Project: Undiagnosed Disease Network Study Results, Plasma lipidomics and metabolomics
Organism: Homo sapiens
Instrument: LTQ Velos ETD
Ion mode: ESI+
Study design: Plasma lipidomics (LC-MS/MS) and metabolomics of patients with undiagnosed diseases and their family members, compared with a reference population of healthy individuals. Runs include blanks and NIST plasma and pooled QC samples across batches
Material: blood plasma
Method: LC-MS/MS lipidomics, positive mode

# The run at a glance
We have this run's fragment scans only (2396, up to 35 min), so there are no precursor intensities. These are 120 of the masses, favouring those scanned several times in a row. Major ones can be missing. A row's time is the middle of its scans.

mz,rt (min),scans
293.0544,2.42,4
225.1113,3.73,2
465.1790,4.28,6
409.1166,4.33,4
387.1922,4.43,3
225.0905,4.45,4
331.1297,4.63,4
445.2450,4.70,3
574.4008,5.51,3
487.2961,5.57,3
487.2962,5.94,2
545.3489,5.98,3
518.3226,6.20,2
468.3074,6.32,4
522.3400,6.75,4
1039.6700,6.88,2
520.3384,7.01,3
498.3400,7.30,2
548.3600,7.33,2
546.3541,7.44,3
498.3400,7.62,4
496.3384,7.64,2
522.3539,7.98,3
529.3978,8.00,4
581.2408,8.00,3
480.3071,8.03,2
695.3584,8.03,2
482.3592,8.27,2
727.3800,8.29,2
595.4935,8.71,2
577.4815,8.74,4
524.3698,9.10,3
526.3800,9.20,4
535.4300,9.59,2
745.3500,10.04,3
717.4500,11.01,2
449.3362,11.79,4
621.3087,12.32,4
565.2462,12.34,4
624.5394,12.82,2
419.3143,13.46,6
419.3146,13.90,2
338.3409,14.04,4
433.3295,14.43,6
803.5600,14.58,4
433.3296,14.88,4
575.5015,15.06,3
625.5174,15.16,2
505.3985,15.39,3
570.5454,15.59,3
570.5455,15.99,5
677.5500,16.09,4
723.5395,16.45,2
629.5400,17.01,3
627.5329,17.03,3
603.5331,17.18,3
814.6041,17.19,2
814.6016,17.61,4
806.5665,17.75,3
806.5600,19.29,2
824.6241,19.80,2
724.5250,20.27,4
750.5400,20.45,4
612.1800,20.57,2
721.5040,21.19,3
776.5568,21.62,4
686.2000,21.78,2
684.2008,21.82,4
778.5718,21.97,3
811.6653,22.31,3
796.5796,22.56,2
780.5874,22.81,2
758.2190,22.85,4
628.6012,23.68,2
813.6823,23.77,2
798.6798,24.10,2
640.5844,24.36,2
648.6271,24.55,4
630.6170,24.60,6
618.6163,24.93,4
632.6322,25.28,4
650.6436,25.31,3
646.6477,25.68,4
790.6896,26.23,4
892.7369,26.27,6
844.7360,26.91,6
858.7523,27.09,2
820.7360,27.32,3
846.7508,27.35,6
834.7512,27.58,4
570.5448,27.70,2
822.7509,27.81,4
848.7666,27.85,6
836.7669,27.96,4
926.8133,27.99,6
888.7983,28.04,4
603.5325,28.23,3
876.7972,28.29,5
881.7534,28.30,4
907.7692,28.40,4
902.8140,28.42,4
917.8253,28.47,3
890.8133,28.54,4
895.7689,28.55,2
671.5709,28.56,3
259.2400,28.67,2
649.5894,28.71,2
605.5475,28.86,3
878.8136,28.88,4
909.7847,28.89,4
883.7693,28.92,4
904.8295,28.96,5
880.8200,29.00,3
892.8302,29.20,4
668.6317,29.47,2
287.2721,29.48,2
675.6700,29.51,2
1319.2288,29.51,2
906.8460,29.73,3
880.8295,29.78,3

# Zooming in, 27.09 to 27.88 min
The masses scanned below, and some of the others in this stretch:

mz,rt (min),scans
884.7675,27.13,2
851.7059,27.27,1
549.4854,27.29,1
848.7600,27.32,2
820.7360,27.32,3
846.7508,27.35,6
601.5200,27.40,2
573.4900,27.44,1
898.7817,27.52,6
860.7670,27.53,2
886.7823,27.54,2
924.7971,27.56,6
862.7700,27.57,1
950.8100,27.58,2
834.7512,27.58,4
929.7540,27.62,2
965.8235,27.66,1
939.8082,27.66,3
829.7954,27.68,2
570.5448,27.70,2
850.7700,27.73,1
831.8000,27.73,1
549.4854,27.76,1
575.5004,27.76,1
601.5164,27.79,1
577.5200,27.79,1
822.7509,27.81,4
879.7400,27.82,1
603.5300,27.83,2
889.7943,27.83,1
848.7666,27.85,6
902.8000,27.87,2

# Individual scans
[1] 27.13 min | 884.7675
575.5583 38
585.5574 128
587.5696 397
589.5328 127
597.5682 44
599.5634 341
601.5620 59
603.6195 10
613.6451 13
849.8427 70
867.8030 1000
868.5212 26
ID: Ion formula probably C56H102NO6+. Some main peaks are unassigned, so the spectrum may be mixed.

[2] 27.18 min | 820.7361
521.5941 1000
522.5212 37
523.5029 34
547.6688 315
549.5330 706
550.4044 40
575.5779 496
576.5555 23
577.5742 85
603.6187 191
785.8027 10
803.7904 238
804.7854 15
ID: Ion formula probably C51H98NO6+.

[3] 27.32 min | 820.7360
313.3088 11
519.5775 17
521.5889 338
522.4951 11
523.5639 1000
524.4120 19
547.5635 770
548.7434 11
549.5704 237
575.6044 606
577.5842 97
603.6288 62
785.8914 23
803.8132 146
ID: Ion formula probably C51H98NO6+. This scan alone may not settle the call.

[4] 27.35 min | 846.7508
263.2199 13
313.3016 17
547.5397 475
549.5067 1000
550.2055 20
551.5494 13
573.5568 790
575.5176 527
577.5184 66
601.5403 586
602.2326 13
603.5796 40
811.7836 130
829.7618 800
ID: Ion formula probably C53H100NO6+.

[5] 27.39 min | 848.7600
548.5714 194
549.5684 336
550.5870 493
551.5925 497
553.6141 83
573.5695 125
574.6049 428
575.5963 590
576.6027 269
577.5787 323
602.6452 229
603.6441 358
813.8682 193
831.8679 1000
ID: Ion formula probably C53H100NO6+. What was isolated is the M+2 isotope of that ion.

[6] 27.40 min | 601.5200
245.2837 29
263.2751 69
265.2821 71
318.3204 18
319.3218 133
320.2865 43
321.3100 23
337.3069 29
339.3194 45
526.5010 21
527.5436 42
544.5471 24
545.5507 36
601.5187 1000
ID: Ion formula probably C39H69O4+. This scan alone may not settle the call.

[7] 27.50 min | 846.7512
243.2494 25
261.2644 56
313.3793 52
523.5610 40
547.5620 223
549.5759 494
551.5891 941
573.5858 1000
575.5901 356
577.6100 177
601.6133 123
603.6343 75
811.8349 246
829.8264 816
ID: Ion formula C53H100NO6+; adduct and structure open. This scan alone may not settle the call.

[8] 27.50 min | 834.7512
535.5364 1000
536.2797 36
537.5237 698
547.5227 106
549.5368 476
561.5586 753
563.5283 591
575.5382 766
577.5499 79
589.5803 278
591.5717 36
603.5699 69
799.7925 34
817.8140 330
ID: Ion formula probably C52H100NO6+.

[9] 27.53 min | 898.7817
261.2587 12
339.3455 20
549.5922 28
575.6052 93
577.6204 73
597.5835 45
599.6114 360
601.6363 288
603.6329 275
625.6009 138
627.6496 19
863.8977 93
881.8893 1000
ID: Ion formula C57H104NO6+; adduct and structure open. This scan alone may not settle the call.

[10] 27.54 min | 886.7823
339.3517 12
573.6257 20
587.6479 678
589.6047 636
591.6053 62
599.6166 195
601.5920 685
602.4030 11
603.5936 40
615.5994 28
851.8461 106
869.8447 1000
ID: Ion formula C56H104NO6+; adduct and structure open. This scan alone may not settle the call.

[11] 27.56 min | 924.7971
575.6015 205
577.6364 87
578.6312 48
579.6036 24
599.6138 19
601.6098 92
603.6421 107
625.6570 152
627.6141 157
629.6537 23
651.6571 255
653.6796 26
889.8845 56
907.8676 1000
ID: Ion formula probably C59H106NO6+. Some main peaks are unassigned, so the spectrum may be mixed.

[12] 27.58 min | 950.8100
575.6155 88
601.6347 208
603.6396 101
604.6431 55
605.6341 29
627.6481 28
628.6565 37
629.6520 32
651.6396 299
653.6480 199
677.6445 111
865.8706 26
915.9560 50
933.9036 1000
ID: Ion formula probably C61H108NO6+. This scan alone may not settle the call. Some main peaks are unassigned, so the spectrum may be mixed.

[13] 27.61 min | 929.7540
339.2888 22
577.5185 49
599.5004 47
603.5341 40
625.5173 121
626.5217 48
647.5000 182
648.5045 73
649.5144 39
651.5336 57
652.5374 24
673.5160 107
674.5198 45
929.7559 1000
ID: Ion C59H102NaO6+, likely [M+Na]+ of C59H102O6; structure open. Confidence 0.96.
Peak assignments:
- 339.2888 C21H39O3+
- 577.5185 C37H69O4+
- 603.5341 C39H71O4+
- 649.5144 C41H70NaO4+
- 651.5336 C43H71O4+
- 673.5160 C43H70NaO4+
- 929.7559 C59H102NaO6+ precursor

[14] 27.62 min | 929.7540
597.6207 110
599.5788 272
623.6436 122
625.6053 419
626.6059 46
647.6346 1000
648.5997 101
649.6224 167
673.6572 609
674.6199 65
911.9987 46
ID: Ion formula C59H102NaO6+; adduct and structure open. This scan alone may not settle the call.

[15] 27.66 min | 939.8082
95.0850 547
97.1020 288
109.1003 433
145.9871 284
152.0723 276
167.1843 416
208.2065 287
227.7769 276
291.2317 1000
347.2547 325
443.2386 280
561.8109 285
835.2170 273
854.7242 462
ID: Ion formula probably C59H107N2O6+. This ion alone may not settle the call.

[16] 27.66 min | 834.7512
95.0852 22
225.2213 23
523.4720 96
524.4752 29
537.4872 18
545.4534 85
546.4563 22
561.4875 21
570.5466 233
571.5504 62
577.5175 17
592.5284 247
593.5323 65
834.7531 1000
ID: Ion formula probably C52H100NO6+. This scan alone may not settle the call. Confidence 0.73.
Peak assignments:
- 95.0852 C7H11+
- 225.2213 C15H29O+
- 523.4720 C33H63O4+
- 537.4872 C34H65O4+
- 561.4875 C36H65O4+
- 570.5466 C35H72NO4+
- 577.5175 C37H69O4+
- 592.5284 C37H70NO4+
- 834.7531 C52H100NO6+ precursor

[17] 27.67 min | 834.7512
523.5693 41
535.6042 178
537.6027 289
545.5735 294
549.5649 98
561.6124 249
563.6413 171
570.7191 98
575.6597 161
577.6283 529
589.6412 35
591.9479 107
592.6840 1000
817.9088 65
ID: Ion formula probably C52H100NO6+.

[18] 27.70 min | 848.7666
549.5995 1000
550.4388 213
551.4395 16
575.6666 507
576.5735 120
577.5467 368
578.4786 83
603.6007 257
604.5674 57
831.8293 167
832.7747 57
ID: Ion formula probably C53H102NO6+. This scan alone may not settle the call.

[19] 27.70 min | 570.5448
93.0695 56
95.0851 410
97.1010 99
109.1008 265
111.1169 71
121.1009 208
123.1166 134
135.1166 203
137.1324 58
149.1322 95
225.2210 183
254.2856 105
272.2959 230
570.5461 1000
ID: Ion formula probably C35H72NO4+. This scan alone may not settle the call. Confidence 0.58.
Peak assignments:
- 93.0695 C7H9+
- 95.0851 C7H11+
- 97.1010 C7H13+
- 109.1008 C8H13+
- 111.1169 C8H15+
- 121.1009 C9H13+
- 123.1166 C9H15+
- 135.1166 C10H15+
- 137.1324 C10H17+
- 149.1322 C11H17+
- 225.2210 C15H29O+
- 570.5461 C35H72NO4+ precursor

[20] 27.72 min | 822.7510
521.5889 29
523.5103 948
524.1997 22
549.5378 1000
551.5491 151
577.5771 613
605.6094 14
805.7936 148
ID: Ion formula probably C51H100NO6+. This scan alone may not settle the call.

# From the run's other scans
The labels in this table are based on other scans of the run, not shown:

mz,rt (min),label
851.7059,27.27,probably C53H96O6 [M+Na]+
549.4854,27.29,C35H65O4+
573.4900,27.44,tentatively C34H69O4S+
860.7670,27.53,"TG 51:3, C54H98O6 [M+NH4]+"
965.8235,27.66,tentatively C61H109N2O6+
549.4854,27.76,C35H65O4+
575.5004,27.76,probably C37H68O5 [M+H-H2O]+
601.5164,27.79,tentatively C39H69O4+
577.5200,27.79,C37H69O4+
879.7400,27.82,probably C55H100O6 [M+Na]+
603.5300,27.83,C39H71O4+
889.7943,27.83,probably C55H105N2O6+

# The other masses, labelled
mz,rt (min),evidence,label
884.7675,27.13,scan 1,tentatively C56H102NO6+ (the spectrum may be mixed)
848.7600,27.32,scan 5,perhaps an isotope peak of C53H100NO6+
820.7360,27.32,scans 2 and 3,tentatively C51H98NO6+
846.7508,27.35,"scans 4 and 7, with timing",probably [M+NH4]+ of the molecule that gives 851.7059 (C53H96O6)
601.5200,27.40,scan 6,tentatively C39H69O4+
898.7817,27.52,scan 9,probably C57H104NO6+
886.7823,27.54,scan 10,probably C56H104NO6+
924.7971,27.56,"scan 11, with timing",probably [M+NH4]+ of the molecule that gives 929.7540 (C59H102O6)
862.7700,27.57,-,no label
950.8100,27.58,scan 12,tentatively C61H108NO6+ (the spectrum may be mixed)
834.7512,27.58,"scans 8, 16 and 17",tentatively C52H100NO6+
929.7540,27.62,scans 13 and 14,probably C59H102O6 [M+Na]+
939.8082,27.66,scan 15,tentatively C59H107N2O6+
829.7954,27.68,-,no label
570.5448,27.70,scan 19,tentatively C35H72NO4+
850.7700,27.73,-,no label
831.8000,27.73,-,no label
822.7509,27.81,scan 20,tentatively C51H100NO6+
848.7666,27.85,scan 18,tentatively C53H102NO6+
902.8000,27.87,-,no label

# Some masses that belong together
- At 27.27 min, 2 masses probably come from one molecule, C53H96O6: 851.7059 [M+Na]+ and 846.7508 [M+NH4]+.
- At 27.62 min, 2 masses probably come from one molecule, C59H102O6: 929.7540 [M+Na]+ and 924.7971 [M+NH4]+.